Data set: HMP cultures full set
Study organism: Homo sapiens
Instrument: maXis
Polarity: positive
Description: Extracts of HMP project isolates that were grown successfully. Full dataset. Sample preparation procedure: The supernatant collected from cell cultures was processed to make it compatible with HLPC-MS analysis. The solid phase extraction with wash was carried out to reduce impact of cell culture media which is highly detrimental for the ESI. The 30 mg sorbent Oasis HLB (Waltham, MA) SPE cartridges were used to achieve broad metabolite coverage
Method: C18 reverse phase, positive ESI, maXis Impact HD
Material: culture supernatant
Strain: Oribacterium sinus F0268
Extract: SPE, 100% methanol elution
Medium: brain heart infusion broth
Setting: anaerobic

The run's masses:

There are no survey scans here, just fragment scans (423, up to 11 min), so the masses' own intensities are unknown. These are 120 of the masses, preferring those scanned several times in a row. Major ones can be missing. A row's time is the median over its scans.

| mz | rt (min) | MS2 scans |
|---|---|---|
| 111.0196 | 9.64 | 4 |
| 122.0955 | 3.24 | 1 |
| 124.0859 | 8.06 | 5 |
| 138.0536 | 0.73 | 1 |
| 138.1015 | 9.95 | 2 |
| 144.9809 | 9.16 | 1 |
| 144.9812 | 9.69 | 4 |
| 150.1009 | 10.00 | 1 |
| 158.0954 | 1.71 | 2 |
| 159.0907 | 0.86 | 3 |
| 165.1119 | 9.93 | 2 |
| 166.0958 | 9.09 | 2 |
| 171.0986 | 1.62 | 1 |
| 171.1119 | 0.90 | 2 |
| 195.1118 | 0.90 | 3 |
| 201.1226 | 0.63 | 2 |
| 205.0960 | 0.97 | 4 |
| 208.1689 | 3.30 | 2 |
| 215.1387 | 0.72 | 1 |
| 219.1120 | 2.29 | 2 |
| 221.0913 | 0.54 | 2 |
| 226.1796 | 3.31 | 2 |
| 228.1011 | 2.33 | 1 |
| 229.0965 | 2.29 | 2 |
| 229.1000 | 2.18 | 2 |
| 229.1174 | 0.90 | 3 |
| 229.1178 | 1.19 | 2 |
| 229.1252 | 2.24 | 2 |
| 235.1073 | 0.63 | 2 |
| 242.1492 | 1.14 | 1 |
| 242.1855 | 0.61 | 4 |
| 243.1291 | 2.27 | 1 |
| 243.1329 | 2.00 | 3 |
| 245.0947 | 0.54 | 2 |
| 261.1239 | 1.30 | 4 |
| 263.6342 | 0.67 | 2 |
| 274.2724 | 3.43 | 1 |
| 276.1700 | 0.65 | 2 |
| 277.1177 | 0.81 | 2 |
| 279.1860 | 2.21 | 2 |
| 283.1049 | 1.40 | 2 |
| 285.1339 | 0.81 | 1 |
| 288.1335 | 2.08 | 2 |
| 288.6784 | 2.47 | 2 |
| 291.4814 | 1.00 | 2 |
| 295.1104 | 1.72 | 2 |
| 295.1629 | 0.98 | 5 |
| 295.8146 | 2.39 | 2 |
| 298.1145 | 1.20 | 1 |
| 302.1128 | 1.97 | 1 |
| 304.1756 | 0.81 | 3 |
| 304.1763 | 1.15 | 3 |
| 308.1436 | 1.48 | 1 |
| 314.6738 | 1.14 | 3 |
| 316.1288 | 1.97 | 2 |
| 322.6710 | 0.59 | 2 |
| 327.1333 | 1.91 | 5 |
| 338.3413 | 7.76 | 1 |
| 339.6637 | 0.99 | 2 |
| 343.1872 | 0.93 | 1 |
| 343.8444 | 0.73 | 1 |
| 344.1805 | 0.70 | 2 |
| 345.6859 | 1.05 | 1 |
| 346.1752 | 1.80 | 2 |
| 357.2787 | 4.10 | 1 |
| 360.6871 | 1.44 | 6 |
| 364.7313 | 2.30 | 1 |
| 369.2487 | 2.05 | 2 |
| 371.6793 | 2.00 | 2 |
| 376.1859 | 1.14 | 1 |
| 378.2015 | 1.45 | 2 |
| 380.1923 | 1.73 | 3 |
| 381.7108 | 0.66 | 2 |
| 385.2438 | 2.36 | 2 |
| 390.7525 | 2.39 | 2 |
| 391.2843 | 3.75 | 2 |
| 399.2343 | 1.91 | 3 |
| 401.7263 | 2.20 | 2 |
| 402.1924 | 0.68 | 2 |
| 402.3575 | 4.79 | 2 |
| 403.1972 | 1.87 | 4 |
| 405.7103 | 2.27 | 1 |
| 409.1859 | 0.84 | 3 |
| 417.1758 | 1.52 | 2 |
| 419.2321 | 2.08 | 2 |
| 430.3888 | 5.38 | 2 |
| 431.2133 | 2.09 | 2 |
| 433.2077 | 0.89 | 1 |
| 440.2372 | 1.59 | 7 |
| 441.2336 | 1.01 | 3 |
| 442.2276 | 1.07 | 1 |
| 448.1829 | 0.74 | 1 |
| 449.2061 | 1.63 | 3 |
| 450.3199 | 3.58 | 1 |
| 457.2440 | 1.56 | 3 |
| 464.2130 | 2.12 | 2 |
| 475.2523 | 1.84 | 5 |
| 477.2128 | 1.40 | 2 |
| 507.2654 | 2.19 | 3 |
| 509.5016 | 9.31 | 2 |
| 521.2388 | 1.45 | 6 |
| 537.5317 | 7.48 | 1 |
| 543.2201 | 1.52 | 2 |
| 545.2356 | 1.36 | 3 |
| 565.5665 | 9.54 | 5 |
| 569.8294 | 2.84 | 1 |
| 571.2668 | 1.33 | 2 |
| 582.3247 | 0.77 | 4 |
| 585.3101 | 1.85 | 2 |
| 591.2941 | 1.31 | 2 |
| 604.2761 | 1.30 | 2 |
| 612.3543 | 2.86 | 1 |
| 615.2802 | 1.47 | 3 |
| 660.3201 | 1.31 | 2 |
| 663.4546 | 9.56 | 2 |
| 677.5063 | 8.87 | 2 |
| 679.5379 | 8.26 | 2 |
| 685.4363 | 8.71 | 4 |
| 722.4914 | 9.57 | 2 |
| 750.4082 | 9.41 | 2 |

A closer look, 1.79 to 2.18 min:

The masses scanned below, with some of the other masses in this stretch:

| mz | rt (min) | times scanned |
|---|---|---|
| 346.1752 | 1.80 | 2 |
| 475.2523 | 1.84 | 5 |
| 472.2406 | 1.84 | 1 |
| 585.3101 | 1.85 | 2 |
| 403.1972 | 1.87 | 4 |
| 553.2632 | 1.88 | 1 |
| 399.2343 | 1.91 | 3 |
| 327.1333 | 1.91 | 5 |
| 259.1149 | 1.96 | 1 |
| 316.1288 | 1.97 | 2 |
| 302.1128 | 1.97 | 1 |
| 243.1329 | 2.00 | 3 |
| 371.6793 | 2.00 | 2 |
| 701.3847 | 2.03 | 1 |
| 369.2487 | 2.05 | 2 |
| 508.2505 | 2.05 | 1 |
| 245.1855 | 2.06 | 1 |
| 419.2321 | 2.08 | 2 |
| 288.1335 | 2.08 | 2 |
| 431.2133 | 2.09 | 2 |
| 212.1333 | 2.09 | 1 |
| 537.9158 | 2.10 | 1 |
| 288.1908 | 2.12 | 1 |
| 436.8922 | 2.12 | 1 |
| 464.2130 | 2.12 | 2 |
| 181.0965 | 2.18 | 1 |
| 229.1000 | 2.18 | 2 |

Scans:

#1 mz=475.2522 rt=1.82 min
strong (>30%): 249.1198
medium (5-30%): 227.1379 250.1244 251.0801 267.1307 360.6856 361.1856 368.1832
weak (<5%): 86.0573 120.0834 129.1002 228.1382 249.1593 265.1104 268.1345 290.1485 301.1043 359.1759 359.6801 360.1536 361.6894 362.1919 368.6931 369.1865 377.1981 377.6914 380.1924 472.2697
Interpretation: The ion is C22H36N4NaO6+. A better scan would help confirm this.
Peaks: m/z 227.1379 C11H19N2O3+

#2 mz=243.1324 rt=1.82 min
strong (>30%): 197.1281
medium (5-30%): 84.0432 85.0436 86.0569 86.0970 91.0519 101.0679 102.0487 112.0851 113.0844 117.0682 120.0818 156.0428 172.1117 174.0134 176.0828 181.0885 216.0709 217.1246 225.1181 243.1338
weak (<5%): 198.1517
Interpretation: Best ion formula, uncertain: C11H19N2O4+.
Peaks: m/z 84.0432 C4H6NO+ | m/z 86.0970 C5H12N+ | m/z 197.1281 C10H17N2O2+ (loss of CH2O2) | m/z 243.1338 C11H19N2O4+ precursor
Candidates for C11H18N2O4 [M+H]+, with the chance of each: 37% Pyroglutamylleucine, CC(C)CC(NC(=O)C1CCC(=O)N1)C(=O)O | 13% PyroglutamylIsoleucine, CCC(C)C(NC(=O)C1CCC(=O)N1)C(=O)O | 50% other

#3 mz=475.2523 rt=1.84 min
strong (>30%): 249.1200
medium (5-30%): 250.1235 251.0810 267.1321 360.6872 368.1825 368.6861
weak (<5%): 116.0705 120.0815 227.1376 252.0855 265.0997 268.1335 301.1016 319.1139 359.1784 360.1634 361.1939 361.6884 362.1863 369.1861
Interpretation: The ion is C22H36N4NaO6+. A better scan would help confirm this.

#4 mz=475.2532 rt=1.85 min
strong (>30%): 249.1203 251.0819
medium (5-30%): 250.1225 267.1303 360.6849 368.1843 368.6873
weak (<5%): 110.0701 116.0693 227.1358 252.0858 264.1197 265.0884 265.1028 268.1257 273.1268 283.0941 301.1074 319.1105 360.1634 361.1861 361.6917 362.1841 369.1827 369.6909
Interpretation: The ion is C22H36N4NaO6+. A better scan would help confirm this.
Peaks: m/z 368.1843 C20H27NNaO4+

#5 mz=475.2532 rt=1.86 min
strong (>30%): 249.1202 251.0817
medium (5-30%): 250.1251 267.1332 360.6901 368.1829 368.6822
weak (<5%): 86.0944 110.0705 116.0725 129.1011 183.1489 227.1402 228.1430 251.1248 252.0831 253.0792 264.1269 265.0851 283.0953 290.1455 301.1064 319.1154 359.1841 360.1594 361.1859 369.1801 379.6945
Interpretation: The ion is C22H36N4NaO6+. A better scan would help confirm this.
Peaks: m/z 227.1402 C14H20NaO+

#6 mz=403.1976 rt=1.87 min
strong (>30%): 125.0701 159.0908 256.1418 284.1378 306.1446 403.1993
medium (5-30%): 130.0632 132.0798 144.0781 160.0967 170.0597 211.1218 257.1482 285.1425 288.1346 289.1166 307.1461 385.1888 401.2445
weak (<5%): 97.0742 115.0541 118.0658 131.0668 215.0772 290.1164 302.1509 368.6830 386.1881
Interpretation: Tentatively CC(O)C(NC(=O)C(Cc1c[nH]c2ccccc12)NC(=O)C1CCCN1)C(=O)O or a related isomer (C20H26N4O5, [M+H]+). Class: Carboxylic acids and derivatives.
Peaks: m/z 125.0701 C6H9N2O+ | m/z 132.0798 C9H10N+ | m/z 159.0908 C10H11N2+ | m/z 170.0597 C11H8NO+ | m/z 211.1218 C14H15N2+ | m/z 256.1418 C15H18N3O+ | m/z 284.1378 C16H18N3O2+ | m/z 288.1346 C15H18N3O3+ | m/z 289.1166 C15H17N2O4+ | m/z 290.1164 C19H16NO2+ | m/z 306.1446 C15H20N3O4+ (loss of C5H7NO) | m/z 385.1888 C20H25N4O4+ (loss of H2O) | m/z 403.1993 C20H27N4O5+ precursor

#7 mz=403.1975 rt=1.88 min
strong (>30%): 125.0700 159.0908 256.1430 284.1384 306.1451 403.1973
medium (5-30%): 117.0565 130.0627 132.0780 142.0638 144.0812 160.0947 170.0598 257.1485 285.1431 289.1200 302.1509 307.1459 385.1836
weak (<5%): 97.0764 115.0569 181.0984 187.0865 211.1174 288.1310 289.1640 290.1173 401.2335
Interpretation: Tentatively CC(O)C(NC(=O)C(Cc1c[nH]c2ccccc12)NC(=O)C1CCCN1)C(=O)O or a related isomer (C20H26N4O5, [M+H]+). Class: Carboxylic acids and derivatives.
Peaks: m/z 125.0700 C6H9N2O+ | m/z 142.0638 C10H8N+ | m/z 144.0812 C10H10N+ | m/z 159.0908 C10H11N2+ | m/z 170.0598 C11H8NO+ | m/z 211.1174 C9H15N4O2+ | m/z 256.1430 C15H18N3O+ | m/z 284.1384 C16H18N3O2+ | m/z 289.1200 C18H15N3O+• | m/z 306.1451 C15H20N3O4+ (loss of C5H7NO) | m/z 385.1836 C20H25N4O4+ (loss of H2O) | m/z 403.1973 C20H27N4O5+ precursor

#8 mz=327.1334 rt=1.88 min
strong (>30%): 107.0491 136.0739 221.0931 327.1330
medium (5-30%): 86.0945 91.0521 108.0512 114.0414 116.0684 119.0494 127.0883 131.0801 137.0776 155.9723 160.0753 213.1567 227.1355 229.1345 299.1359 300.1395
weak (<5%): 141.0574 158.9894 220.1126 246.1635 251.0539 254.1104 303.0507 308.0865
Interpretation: Ion C18H19N2O4+, likely [M+H]+ of C18H18N2O4; structure open.

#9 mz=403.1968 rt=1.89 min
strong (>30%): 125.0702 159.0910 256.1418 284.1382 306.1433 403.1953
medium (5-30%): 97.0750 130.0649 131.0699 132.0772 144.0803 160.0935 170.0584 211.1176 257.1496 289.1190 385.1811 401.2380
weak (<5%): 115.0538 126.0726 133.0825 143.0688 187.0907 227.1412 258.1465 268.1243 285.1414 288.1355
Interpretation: Tentatively CC(O)C(NC(=O)C(Cc1c[nH]c2ccccc12)NC(=O)C1CCCN1)C(=O)O or a related isomer (C20H26N4O5, [M+H]+). Class: Carboxylic acids and derivatives.
Peaks: m/z 97.0750 C5H9N2+ | m/z 125.0702 C6H9N2O+ | m/z 130.0649 C9H8N+ | m/z 132.0772 C4H10N3O2+ | m/z 144.0803 C10H10N+ | m/z 159.0910 C10H11N2+ | m/z 211.1176 C9H15N4O2+ | m/z 257.1496 C12H21N2O4+ | m/z 284.1382 C16H18N3O2+ | m/z 289.1190 C15H17N2O4+ | m/z 306.1433 C15H20N3O4+ (loss of C5H7NO) | m/z 403.1953 C20H27N4O5+ precursor

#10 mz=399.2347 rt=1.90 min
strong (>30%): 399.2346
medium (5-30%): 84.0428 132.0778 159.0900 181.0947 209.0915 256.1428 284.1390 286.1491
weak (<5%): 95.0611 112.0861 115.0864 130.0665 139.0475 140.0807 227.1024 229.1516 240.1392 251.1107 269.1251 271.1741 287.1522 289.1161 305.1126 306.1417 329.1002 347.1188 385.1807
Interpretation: Ion C17H31N6O5+, likely [M+H]+ of C17H30N6O5; structure open.
Peaks: m/z 95.0611 C5H7N2+ | m/z 112.0861 C5H10N3+ | m/z 115.0864 C5H11N2O+ | m/z 140.0807 C6H10N3O+ | m/z 159.0900 C10H11N2+ | m/z 209.0915 C10H13N2O3+ | m/z 227.1024 C10H15N2O4+ | m/z 251.1107 C6H15N6O5+ | m/z 256.1428 C15H18N3O+ | m/z 271.1741 C12H23N4O3+ | m/z 284.1390 C16H18N3O2+ | m/z 286.1491 C11H20N5O4+ | m/z 306.1417 C15H20N3O4+ | m/z 399.2346 C17H31N6O5+ precursor

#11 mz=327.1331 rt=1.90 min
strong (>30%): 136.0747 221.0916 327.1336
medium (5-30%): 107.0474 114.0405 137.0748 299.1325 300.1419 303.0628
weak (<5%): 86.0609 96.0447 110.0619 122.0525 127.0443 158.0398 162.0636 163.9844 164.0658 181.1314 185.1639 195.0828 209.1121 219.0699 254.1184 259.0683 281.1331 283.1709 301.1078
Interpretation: Ion C18H19N2O4+, likely [M+H]+ of C18H18N2O4; structure open. Class: Carboxylic acids and derivatives.
Peaks: m/z 136.0747 C8H10NO+ | m/z 221.0916 C11H13N2O3+ | m/z 254.1184 C16H16NO2+ (loss of C2H3NO2) | m/z 327.1336 C18H19N2O4+ precursor
Candidates, with the chance of each: 49% O=C1NC(Cc2ccc(O)cc2)C(=O)NC1Cc1ccc(O)cc1 as [M+H]+ | 13% Tyr-Tyr, NC(Cc1ccc(O)cc1)C(=O)NC(Cc1ccc(O)cc1)C(=O)O as [M+H-H2O]+ | 38% other

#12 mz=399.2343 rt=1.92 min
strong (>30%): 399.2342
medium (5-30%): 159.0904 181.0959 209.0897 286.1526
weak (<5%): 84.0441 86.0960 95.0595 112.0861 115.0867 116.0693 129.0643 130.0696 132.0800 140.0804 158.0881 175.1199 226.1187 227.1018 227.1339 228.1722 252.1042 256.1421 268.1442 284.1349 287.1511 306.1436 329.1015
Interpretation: Ion C17H31N6O5+, likely [M+H]+ of C17H30N6O5; structure open.
Peaks: m/z 84.0441 C4H6NO+ | m/z 86.0960 C5H12N+ | m/z 95.0595 C5H7N2+ | m/z 112.0861 C5H10N3+ | m/z 115.0867 C5H11N2O+ | m/z 116.0693 C5H10NO2+ | m/z 132.0800 C9H10N+ | m/z 159.0904 C10H11N2+ | m/z 181.0959 C9H13N2O2+ | m/z 209.0897 C8H11N5O2+• | m/z 226.1187 C10H16N3O3+ | m/z 227.1018 C10H15N2O4+ | m/z 227.1339 C6H19N4O5+ | m/z 256.1421 C15H18N3O+ | m/z 268.1442 C16H18N3O+ | m/z 284.1349 C11H18N5O4+ | m/z 287.1511 C15H19N4O2+ | m/z 306.1436 C15H20N3O4+ | m/z 399.2342 C17H31N6O5+ precursor

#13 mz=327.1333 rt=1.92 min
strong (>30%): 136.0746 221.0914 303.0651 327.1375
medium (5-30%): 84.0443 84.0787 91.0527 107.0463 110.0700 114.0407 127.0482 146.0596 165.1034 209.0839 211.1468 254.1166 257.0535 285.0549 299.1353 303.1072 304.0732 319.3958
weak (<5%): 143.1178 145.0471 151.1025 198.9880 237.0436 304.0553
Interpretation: Ion C18H19N2O4+, likely [M+H]+ of C18H18N2O4; structure open. Class: Carboxylic acids and derivatives.
Peaks: m/z 84.0443 C4H6NO+ | m/z 136.0746 C8H10NO+ | m/z 146.0596 C9H8NO+ | m/z 211.1468 C16H19+ | m/z 221.0914 C11H13N2O3+ | m/z 254.1166 C16H16NO2+ (loss of C2H3NO2) | m/z 257.0535 C13H9N2O4+ (loss of C5H10)
Candidates for C18H18N2O4 [M+H]+, with the chance of each: 49% O=C1NC(Cc2ccc(O)cc2)C(=O)NC1Cc1ccc(O)cc1 | 51% other

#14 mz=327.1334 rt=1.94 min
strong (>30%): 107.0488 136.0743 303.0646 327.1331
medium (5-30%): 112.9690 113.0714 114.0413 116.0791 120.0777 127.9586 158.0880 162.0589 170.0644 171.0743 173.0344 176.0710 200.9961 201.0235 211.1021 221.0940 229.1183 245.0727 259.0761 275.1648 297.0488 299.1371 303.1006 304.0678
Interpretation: Ion C18H19N2O4+, likely [M+H]+ of C18H18N2O4; structure open. Class: Carboxylic acids and derivatives.
Peaks: m/z 107.0488 C7H7O+ | m/z 113.0714 C5H9N2O+ | m/z 136.0743 C8H10NO+ | m/z 173.0344 C9H5N2O2+ | m/z 176.0710 C10H10NO2+ | m/z 221.0940 C16H13O+ | m/z 299.1371 C17H19N2O3+ (loss of CO) | m/z 327.1331 C18H19N2O4+ precursor
Candidates for C18H18N2O4 [M+H]+, with the chance of each: 49% O=C1NC(Cc2ccc(O)cc2)C(=O)NC1Cc1ccc(O)cc1 | 4% 1,4-bis(4-methoxyphenyl)piperazine-2,5-dione, COc1ccc(N2CC(=O)N(c3ccc(OC)cc3)CC2=O)cc1 | 3% 3,6-bis(4-methoxyphenyl)piperazine-2,5-dione, COc1ccc(C2NC(=O)C(c3ccc(OC)cc3)NC2=O)cc1 | 44% other

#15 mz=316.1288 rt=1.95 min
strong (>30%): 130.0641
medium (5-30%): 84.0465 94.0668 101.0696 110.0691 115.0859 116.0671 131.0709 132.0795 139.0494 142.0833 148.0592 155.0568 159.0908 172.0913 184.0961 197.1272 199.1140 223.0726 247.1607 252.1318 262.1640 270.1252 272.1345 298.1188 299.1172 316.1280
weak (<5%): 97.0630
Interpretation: Ion C16H18N3O4+, likely [M+H]+ of C16H17N3O4; structure open. Class: Carboxylic acids and derivatives.
Peaks: m/z 101.0696 C4H9N2O+ | m/z 115.0859 C5H11N2O+ | m/z 130.0641 C9H8N+ | m/z 131.0709 C6H11O3+ | m/z 132.0795 C9H10N+ | m/z 139.0494 C6H7N2O2+ | m/z 148.0592 C5H10NO4+ | m/z 159.0908 C10H11N2+ | m/z 184.0961 C9H14NO3+ | m/z 298.1188 C16H16N3O3+ (loss of H2O) | m/z 316.1280 C16H18N3O4+ precursor
Candidates for C16H17N3O4 [M+H]+, with the chance of each: 10% PyroGlu-Trp, O=C1CCC(C(=O)NC(Cc2c[nH]c3ccccc23)C(=O)O)N1 | 90% other

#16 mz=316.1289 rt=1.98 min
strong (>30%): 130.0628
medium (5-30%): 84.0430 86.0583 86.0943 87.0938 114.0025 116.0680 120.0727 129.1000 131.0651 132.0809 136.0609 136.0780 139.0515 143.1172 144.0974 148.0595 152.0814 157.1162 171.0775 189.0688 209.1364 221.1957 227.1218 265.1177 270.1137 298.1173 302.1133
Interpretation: Ion C16H18N3O4+, likely [M+H]+ of C16H17N3O4; structure open.
Peaks: m/z 84.0430 C4H6NO+ | m/z 132.0809 C9H10N+ | m/z 136.0609 C4H10NO4+ | m/z 148.0595 C5H10NO4+ | m/z 152.0814 C7H10N3O+ | m/z 189.0688 C15H9+ | m/z 298.1173 C16H16N3O3+ (loss of H2O) | m/z 302.1133 C15H16N3O4+ (loss of CH2)

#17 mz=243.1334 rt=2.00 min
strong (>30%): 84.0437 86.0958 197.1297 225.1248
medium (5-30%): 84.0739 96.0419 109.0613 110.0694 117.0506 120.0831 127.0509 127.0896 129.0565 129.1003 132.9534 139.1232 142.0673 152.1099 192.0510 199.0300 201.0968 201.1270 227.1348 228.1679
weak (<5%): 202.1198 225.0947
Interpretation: The ion is C11H19N2O4+. A better scan would help confirm this.

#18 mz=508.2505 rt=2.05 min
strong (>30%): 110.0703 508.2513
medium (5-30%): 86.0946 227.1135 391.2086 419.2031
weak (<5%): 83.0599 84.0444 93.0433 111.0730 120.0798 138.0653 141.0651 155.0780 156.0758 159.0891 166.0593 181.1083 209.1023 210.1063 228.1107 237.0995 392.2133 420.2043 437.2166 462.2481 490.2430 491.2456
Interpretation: Ion C22H34N7O7+, likely [M+H]+ of C22H33N7O7; structure open. Class: Polypeptides.
Peaks: m/z 110.0703 C5H8N3+ | m/z 120.0798 C8H10N+ | m/z 141.0651 C6H9N2O2+ | m/z 391.2086 C18H27N6O4+ | m/z 419.2031 C19H27N6O5+ (loss of C3H7NO2) | m/z 490.2430 C22H32N7O6+ (loss of H2O) | m/z 508.2513 C22H34N7O7+ precursor
Candidates for C22H33N7O7 [M+H]+, with the chance of each: 21% CCC(C)C(NC(=O)CNC(=O)C1CCC(=O)N1)C(=O)NC(Cc1cnc[nH]1)C(=O)NC(C)C(=O)O (in silico) | 79% other

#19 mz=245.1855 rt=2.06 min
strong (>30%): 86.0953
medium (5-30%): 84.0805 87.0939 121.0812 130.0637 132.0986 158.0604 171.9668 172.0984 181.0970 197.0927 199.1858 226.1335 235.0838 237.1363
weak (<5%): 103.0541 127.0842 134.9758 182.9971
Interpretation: Ion C12H25N2O3+, likely [M+H]+ of C12H24N2O3; structure open. Class: Carboxylic acids and derivatives.
Peaks: m/z 84.0805 C5H10N+ | m/z 86.0953 C5H12N+ | m/z 103.0541 C8H7+ | m/z 130.0637 C9H8N+
Candidates for C12H24N2O3 [M+H]+, with the chance of each: 15% Leucylleucine, CC(C)CC(N)C(=O)NC(CC(C)C)C(=O)O | 7% H-Leu-Ile-OH, CCC(C)C(NC(=O)C(N)CC(C)C)C(=O)O | 6% H-Ile-Leu-OH, CCC(C)C(N)C(=O)NC(CC(C)C)C(=O)O | 72% other

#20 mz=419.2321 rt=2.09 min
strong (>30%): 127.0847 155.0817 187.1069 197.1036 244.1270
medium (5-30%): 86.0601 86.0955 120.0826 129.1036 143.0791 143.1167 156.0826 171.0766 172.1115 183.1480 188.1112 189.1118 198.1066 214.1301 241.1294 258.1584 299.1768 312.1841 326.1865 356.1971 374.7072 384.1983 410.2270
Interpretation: By mass alone: 172.1115 C12H14N+, 86.0955 C5H12N+, 86.0601 C4H8NO+. No formula scored well. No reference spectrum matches.

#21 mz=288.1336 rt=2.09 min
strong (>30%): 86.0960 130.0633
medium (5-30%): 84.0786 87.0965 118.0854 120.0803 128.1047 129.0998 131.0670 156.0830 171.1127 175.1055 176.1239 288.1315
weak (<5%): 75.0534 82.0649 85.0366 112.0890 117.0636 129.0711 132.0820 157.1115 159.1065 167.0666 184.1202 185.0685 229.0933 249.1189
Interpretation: Best ion formula, uncertain: C15H18N3O3+. A better scan would help confirm this.
Peaks: m/z 86.0960 C5H12N+ | m/z 118.0854 C5H12NO2+ | m/z 120.0803 C8H10N+ | m/z 288.1315 C15H18N3O3+ precursor

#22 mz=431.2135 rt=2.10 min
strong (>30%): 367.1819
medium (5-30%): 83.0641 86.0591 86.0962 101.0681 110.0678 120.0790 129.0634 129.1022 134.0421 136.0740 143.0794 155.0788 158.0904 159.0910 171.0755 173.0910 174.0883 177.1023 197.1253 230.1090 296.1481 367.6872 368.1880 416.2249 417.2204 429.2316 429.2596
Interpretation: Ion C18H31N4O8+, likely [M+H]+ of C18H30N4O8; structure open. A better scan would help confirm this.
Peaks: m/z 86.0591 C4H8NO+ | m/z 86.0962 C5H12N+ | m/z 129.1022 C6H13N2O+ | m/z 159.0910 C10H11N2+ | m/z 171.0755 C7H11N2O3+ | m/z 173.0910 C7H13N2O3+ | m/z 177.1023 C10H13N2O+ | m/z 197.1253 C5H17N4O4+ | m/z 296.1481 C15H22NO5+ | m/z 367.1819 C13H27N4O8+ (loss of C5H4)
Candidates for C18H30N4O8 [M+H]+, with the chance of each: 4% CC(C)CC(NC(=O)C(CC(=O)O)NC(=O)C(N)CO)C(=O)N1CCCC1C(=O)O (in silico) | 4% CC(C)CC(NC(=O)C(CO)NC(=O)C(N)CC(=O)O)C(=O)N1CCCC1C(=O)O (in silico) | 3% CCC(C)C(NC(=O)C(CO)NC(=O)C(N)CC(=O)O)C(=O)N1CCCC1C(=O)O (in silico) | 3% CCC(C)C(NC(=O)C(CC(=O)O)NC(=O)C(N)CO)C(=O)N1CCCC1C(=O)O (in silico) | 86% other

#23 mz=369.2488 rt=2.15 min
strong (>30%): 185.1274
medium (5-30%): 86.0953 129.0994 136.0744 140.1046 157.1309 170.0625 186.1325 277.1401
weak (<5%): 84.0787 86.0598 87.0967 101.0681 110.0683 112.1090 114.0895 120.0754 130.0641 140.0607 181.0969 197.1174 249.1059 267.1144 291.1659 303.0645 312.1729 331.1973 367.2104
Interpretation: Best ion formula, uncertain: C18H33N4O4+.
Peaks: m/z 86.0953 C5H12N+ | m/z 136.0744 C8H10NO+ | m/z 185.1274 C9H17N2O2+

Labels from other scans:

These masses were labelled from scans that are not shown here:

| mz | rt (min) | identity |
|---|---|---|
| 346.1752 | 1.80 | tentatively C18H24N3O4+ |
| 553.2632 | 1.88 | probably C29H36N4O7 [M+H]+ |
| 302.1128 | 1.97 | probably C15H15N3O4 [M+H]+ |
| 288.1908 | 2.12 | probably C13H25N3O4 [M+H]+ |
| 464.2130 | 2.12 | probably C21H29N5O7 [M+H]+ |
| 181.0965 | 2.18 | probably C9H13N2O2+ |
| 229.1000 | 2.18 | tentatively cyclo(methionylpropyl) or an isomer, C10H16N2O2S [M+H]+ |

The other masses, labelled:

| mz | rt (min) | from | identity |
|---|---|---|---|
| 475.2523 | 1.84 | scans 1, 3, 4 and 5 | probably C22H36N4NaO6+ |
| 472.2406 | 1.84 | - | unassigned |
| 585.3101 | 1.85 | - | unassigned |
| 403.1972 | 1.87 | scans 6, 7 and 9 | tentatively CC(O)C(NC(=O)C(Cc1c[nH]c2ccccc12)NC(=O)C1CCCN1)C(=O)O or an isomer, C20H26N4O5 [M+H]+ |
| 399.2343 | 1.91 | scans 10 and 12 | probably C17H30N6O5 [M+H]+ |
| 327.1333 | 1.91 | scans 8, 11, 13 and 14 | probably C18H18N2O4 [M+H]+ |
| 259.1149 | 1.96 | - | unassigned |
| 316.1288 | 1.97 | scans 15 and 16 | probably C16H17N3O4 [M+H]+ |
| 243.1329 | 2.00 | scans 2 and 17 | tentatively C11H19N2O4+ |
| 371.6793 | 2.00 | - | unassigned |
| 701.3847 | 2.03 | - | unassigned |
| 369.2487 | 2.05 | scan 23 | tentatively C18H33N4O4+ |
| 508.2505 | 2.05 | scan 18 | probably C22H33N7O7 [M+H]+ |
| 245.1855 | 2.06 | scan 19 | probably C12H24N2O3 [M+H]+ |
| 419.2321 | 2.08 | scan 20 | unassigned |
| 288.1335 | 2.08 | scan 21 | tentatively C15H18N3O3+ |
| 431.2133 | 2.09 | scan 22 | probably C18H30N4O8 [M+H]+ |
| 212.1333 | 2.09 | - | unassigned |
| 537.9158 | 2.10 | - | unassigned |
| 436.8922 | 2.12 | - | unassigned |